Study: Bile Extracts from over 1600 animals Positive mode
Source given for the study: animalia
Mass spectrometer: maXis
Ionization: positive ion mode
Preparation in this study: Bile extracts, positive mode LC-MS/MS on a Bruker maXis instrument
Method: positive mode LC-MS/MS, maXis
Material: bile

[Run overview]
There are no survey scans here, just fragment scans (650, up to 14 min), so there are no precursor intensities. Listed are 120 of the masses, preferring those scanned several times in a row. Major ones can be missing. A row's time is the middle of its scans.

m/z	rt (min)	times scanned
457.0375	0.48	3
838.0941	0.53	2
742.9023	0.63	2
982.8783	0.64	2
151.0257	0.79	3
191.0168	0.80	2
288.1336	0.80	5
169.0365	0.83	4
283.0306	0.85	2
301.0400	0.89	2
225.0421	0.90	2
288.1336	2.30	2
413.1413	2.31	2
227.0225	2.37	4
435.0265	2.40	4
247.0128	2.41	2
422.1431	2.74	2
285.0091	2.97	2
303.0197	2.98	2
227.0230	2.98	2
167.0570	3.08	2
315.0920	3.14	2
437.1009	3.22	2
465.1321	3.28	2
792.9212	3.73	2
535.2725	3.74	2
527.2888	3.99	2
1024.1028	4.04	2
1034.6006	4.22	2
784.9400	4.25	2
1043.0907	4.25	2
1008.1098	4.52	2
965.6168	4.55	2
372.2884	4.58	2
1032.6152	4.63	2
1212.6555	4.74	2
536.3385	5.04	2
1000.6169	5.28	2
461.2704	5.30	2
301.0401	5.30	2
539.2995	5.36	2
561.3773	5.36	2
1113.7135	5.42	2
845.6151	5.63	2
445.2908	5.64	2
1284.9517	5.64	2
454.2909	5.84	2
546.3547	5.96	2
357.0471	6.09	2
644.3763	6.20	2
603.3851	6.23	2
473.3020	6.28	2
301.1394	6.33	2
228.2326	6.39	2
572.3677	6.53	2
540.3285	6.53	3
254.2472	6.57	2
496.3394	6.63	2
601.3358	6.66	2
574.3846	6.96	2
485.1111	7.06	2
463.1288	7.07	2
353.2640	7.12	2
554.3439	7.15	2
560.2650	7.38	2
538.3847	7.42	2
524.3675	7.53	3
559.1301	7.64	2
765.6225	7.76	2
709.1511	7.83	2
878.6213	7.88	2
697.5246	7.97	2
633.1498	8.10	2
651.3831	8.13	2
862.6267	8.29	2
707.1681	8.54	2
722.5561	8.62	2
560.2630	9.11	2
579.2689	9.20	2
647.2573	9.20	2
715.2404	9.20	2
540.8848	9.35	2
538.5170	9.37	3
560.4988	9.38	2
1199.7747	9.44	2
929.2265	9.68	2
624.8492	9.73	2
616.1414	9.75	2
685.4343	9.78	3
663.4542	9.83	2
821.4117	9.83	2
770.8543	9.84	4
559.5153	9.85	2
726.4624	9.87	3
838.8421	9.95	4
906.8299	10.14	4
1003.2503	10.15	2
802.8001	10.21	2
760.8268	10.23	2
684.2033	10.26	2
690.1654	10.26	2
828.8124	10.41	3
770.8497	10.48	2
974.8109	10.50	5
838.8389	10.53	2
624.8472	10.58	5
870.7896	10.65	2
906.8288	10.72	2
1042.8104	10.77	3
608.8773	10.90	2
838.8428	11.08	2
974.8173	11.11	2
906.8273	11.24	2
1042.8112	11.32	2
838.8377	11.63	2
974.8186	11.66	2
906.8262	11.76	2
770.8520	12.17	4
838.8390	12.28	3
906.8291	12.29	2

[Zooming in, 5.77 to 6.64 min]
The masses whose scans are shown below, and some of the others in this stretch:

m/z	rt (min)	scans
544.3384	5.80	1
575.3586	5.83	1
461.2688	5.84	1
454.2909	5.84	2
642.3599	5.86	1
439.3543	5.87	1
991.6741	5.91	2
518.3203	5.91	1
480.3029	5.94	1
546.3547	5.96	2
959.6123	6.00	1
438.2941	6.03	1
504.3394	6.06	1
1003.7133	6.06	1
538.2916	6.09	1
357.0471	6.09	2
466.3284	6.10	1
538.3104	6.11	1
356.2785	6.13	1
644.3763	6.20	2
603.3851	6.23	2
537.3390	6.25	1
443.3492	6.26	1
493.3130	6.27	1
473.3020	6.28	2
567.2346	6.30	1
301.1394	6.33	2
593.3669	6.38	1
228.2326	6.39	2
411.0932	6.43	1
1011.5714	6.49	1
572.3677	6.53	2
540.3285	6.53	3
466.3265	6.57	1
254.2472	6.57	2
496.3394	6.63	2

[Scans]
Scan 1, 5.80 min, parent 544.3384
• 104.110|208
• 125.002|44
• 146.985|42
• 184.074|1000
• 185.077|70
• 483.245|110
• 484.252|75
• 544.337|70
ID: Probably LPC 20:4, C28H50NO7P, as [M+H]+. Estimated probability 0.72.
Peak formulas, by exact mass: 146.985 C4H4O4P+; 544.337 C28H51NO7P+ precursor

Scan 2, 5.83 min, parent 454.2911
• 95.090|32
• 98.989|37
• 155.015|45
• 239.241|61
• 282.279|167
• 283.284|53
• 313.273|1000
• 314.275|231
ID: Fragments are those of a lysophosphatidylethanolamine. Mass fits LPE 16:0, C21H44NO7P, as [M+H]+. Branching and the place of the chain on the backbone are not determined.
Peak formulas, by exact mass: 282.279 C18H36NO+; 313.273 C19H37O3+

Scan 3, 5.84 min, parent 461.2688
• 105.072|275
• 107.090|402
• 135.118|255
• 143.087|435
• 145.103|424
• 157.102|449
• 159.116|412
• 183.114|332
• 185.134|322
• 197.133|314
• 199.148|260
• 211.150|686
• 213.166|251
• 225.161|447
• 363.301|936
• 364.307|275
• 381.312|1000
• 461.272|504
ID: Precursor loses SO3 to 381.312. By mass alone: 143.087 C11H11+, 135.118 C10H15+.

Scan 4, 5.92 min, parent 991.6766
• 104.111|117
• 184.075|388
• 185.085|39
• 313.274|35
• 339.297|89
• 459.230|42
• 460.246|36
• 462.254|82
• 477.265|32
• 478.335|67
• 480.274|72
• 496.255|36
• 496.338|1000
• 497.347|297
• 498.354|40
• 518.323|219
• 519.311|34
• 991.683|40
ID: The ion is C48H101N2O14P2+. Estimated probability 0.98.

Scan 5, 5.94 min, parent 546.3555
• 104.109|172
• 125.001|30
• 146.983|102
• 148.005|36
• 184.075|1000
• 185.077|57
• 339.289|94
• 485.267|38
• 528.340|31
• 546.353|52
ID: Ion C28H53NO7P+, likely [M+H]+ of C28H52NO7P; structure open. Estimated probability 0.74. Likely class: Glycerophospholipids. This scan alone may not settle the call.
Peak formulas, by exact mass: 146.983 C4H4O4P+; 339.289 C21H39O3+; 546.353 C28H53NO7P+ precursor

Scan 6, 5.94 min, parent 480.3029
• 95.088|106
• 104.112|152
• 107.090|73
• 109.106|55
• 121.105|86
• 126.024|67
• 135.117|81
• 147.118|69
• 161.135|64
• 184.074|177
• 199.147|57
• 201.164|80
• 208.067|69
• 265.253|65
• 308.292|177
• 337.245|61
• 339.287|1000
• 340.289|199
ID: Best ion formula, uncertain: C23H47NO7P+. Estimated probability 0.56. Likely class: Glycerophospholipids.
Peak formulas, by exact mass: 135.117 C10H15+; 184.074 C5H15NO4P+; 199.147 C15H19+; 201.164 C15H21+; 265.253 C18H33O+; 339.287 C21H39O3+

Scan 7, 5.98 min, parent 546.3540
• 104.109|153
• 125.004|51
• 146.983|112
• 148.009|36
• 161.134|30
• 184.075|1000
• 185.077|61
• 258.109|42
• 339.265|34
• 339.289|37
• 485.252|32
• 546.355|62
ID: A weak lead: LPC 20:3, C28H52NO7P, [M+H]+. Estimated probability 0.70.
Peak formulas, by exact mass: 146.983 C4H4O4P+; 258.109 C8H21NO6P+; 546.355 C28H53NO7P+ precursor

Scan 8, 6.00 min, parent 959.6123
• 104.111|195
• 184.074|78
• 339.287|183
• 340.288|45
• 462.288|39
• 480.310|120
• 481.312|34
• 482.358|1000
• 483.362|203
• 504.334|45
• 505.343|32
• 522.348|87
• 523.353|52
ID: Best ion formula, uncertain: C46H93N2O14P2+. This scan alone may not settle the call. Estimated probability 0.73.
Peak formulas, by exact mass: 339.287 C21H39O3+

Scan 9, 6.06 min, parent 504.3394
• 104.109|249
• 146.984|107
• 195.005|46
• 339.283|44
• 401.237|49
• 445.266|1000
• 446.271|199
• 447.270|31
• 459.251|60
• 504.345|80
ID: A weak lead: LPC O-16:0, C24H52NO6P, [M+Na]+. Estimated probability 0.59.
Peak formulas, by exact mass: 146.984 C4H4O4P+; 445.266 C21H43NaO6P+ loss of C3H9N; 504.345 C24H52NNaO6P+ precursor

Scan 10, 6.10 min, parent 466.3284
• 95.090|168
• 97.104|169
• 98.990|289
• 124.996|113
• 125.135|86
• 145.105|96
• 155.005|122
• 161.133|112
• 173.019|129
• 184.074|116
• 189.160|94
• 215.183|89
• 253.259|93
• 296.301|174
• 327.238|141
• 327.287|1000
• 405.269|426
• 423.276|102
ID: A weak lead: LPE O-18:1, C23H48NO6P, [M+H]+.

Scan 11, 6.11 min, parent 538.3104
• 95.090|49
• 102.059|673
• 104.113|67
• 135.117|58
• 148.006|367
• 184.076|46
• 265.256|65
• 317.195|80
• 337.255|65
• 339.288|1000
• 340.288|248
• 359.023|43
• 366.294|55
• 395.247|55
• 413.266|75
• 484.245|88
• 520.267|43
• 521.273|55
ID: Best ion formula, uncertain: C25H49NO9P+. Estimated probability 0.56.
Peak formulas, by exact mass: 135.117 C10H15+; 184.076 C12H10NO+; 317.195 C16H29O6+; 337.255 C24H33O+; 339.288 C21H39O3+; 413.266 C19H42O7P+

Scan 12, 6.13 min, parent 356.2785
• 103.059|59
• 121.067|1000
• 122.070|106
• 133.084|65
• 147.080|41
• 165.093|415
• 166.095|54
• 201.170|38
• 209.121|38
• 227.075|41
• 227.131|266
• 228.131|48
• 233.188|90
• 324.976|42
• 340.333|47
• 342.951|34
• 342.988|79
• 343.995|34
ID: Best ion formula, uncertain: C20H38NO4+. The call may need more than this one scan. Some main peaks are unassigned, so the spectrum may be mixed.

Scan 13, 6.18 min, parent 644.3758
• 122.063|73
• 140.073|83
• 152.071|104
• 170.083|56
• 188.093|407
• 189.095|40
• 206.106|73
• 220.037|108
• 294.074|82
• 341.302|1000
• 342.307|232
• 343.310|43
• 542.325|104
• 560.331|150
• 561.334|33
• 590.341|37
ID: Ion C29H59NO12P+, likely [M+H]+ of C29H58NO12P; structure open.

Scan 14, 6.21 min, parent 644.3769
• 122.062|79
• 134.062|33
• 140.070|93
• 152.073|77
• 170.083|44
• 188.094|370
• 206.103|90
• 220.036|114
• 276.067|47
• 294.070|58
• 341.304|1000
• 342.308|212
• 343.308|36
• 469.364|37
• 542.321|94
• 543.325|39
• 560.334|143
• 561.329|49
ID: Ion C29H59NO12P+, likely [M+H]+ of C29H58NO12P; structure open. Estimated probability 0.94. Likely class: Glycerophospholipids.
Possible structures for C29H58NO12P [M+H]+ (probability): CCCCCCCCCCCCCCCCCC(=O)OCC(O)COP(=O)(O)OCCNCC1(O)OCC(O)C(O)C1O (32%); CCCCCCCCCCCCCCCCCC(=O)OC(CO)COP(=O)(O)OCCNCC1(O)OCC(O)C(O)C1O (17%); none of these (51%)
Peak formulas, by exact mass: 140.070 C7H10NO2+; 206.103 C8H16NO5+; 220.036 C7H11NO5P+; 341.304 C21H41O3+; 560.334 C28H51NO8P+

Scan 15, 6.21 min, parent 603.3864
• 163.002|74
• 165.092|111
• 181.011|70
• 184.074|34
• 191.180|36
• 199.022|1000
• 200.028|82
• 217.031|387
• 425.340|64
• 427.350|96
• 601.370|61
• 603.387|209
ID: Ion C33H56NaO8+, likely [M+Na]+ of C33H56O8; structure open. Estimated probability 0.95. Likely class: Steroids and steroid derivatives.
Peak formulas, by exact mass: 165.092 C10H13O2+; 181.011 C6H6NaO5+; 199.022 C6H8NaO6+; 217.031 C6H10NaO7+; 603.387 C33H56NaO8+ precursor

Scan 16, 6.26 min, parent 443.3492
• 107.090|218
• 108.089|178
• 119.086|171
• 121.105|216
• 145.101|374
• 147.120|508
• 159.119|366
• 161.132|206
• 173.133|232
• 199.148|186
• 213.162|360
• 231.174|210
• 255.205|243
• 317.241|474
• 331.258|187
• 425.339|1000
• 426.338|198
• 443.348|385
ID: Best ion formula, uncertain: C29H47O3+. Estimated probability 0.80.
Peak formulas, by exact mass: 119.086 C9H11+; 145.101 C11H13+; 161.132 C12H17+; 173.133 C13H17+; 199.148 C15H19+; 213.162 C16H21+; 231.174 C16H23O+; 425.339 C29H45O2+ loss of H2O; 443.348 C29H47O3+ precursor

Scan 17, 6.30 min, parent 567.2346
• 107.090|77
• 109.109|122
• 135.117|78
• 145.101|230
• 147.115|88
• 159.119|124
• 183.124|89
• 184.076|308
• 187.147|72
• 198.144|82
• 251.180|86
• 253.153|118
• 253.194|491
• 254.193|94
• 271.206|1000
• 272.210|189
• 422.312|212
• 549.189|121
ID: No confident match or formula.

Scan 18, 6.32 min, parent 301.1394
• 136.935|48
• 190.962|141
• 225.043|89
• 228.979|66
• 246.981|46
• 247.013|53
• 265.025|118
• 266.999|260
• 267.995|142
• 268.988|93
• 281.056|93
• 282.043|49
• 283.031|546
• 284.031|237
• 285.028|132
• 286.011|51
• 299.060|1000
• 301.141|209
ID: Likely siloxane background ion. Estimated probability 0.95.

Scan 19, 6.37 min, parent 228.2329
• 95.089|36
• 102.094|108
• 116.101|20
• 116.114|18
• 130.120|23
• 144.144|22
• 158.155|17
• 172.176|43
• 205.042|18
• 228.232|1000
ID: The ion is C14H30NO+. This scan alone may not settle the call.

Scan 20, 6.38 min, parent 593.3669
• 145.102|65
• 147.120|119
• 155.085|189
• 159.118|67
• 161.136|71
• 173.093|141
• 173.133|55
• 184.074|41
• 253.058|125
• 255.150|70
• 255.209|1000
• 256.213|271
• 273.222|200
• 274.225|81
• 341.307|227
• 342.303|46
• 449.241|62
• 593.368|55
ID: Best ion formula, uncertain: C33H53O9+. Estimated probability 0.79.
Peak formulas, by exact mass: 145.102 C11H13+; 155.085 C12H11+; 159.118 C12H15+; 173.133 C13H17+; 255.209 C19H27+; 273.222 C19H29O+; 341.307 C21H41O3+; 593.368 C33H53O9+ precursor

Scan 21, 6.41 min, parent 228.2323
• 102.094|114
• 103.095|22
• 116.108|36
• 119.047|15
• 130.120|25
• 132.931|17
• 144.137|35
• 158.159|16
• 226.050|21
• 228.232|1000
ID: Best ion formula, uncertain: C14H30NO+.

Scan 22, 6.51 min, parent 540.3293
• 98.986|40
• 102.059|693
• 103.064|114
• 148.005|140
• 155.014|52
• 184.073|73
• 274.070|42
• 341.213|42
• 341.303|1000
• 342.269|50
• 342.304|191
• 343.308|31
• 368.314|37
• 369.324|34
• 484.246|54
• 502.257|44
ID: Best ion formula, uncertain: C25H51NO9P+. This scan alone may not settle the call. Estimated probability 0.82.
Peak formulas, by exact mass: 184.073 C5H15NO4P+; 341.303 C21H41O3+

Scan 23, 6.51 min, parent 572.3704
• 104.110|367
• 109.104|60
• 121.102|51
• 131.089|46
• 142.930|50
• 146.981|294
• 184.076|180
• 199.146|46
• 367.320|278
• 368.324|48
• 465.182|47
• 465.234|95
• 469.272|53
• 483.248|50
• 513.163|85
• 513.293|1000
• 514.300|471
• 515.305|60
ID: Ion C28H56NNaO7P+, likely [M+Na]+ of C28H56NO7P; structure open. Estimated probability 0.94.
Peak formulas, by exact mass: 121.102 C9H13+; 146.981 C2H5NaO4P+; 184.076 C12H10NO+; 513.293 C25H47NaO7P+ loss of C3H9N

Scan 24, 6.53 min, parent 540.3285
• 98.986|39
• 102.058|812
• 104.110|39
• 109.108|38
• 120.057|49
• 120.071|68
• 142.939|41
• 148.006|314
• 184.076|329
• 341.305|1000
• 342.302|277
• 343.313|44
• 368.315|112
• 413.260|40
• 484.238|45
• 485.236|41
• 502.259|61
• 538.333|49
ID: Ion C25H51NO9P+, likely [M+H]+ of C25H50NO9P; structure open. Estimated probability 0.72.
Possible structures for C25H50NO9P [M+H]+ (probability): CCCCCCCCCCCCCCCCCC(=O)OCC(O)COP(=O)(O)OCC(NC)C(=O)O (37%); CCCCCCCCCCCCCCCCCC(=O)OCC(O)COP(=O)(O)OCC(N)C(=O)OC (22%); CCCCCCCCCCCCCCCCCC(=O)OCC(O)COP(=O)(O)OC(C)C(N)C(=O)O (21%); none of these (20%)
Peak formulas, by exact mass: 184.076 C12H10NO+; 341.305 C21H41O3+; 342.302 C20H40NO3+; 368.315 C22H42NO3+

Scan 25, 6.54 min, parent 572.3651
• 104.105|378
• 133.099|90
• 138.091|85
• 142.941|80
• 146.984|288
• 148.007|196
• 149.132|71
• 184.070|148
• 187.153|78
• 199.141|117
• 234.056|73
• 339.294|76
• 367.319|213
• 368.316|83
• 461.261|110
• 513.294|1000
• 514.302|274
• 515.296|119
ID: A weak lead: LPC 20:1, C28H56NO7P, [M+Na]+. Estimated probability 0.56.
Peak formulas, by exact mass: 138.091 C8H12NO+; 146.984 C4H4O4P+; 149.132 C11H17+; 461.261 C21H43NaO7P+; 513.294 C25H47NaO7P+ loss of C3H9N

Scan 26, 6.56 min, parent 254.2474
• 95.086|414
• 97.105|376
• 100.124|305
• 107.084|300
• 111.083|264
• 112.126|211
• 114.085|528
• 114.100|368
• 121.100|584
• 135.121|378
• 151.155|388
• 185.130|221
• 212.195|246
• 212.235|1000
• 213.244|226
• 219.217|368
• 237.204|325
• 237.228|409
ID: Best ion formula, uncertain: C16H32NO+. Some main peaks are unassigned, so the spectrum may be mixed.

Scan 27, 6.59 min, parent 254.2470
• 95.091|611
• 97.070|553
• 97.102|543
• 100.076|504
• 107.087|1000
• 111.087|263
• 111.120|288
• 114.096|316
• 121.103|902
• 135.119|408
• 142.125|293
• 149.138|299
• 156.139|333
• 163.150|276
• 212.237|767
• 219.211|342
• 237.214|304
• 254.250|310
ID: Best ion formula, uncertain: C16H32NO+. Some main peaks are unassigned, so the spectrum may be mixed.

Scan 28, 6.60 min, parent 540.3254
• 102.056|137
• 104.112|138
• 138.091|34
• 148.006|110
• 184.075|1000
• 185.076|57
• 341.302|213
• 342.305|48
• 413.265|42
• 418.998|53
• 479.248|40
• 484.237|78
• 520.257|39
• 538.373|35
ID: Best ion formula, uncertain: C25H51NO9P+. This scan alone may not settle the call. Estimated probability 0.82.
Possible structures for C25H50NO9P [M+H]+ (probability): CCCCCCCCCCCCCCCCCC(=O)OCC(O)COP(=O)(O)OCC(NC)C(=O)O (26%); CCCCCCCCCCCCCCCCCC(=O)OCC(O)COP(=O)(O)OCC(N)C(=O)OC (16%); CCCCCCCCCCCCCCCCCC(=O)OCC(O)COP(=O)(O)OC(C)C(N)C(=O)O (15%); none of these (43%)
Peak formulas, by exact mass: 102.056 C4H8NO2+; 341.302 C21H41O3+; 413.265 C19H42O7P+

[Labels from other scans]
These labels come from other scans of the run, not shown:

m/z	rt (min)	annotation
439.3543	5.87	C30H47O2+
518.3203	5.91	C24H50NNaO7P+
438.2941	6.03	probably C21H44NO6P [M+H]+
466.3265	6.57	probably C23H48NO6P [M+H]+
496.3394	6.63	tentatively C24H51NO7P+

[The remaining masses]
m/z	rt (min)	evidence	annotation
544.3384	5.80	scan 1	likely LPC 20:4, C28H50NO7P [M+H]+
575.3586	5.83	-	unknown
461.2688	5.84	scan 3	unknown
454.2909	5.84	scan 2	LPE 16:0, C21H44NO7P [M+H]+
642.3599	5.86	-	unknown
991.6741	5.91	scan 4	C48H101N2O14P2+
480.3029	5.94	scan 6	tentatively C23H47NO7P+
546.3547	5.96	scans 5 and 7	tentatively LPC 20:3, C28H52NO7P [M+H]+
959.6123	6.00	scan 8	tentatively C46H93N2O14P2+
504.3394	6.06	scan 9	tentatively LPC O-16:0, C24H52NO6P [M+Na]+
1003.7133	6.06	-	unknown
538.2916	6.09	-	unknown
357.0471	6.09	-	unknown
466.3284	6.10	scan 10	tentatively LPE O-18:1, C23H48NO6P [M+H]+
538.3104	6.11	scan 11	tentatively C25H49NO9P+
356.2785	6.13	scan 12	tentatively C20H38NO4+ (the spectrum may be mixed)
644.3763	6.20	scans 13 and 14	probably C29H58NO12P [M+H]+
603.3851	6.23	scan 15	probably C33H56O8 [M+Na]+
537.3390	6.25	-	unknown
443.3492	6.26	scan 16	tentatively C29H47O3+
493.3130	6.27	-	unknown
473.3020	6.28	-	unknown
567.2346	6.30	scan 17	unknown
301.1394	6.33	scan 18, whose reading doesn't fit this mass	unknown
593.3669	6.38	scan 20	tentatively C33H53O9+
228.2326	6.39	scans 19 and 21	probably C14H30NO+
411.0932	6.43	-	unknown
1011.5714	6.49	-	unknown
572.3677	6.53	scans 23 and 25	tentatively LPC 20:1, C28H56NO7P [M+Na]+
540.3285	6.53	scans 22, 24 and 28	probably C25H50NO9P [M+H]+
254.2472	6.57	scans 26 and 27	tentatively C16H32NO+ (the spectrum may be mixed)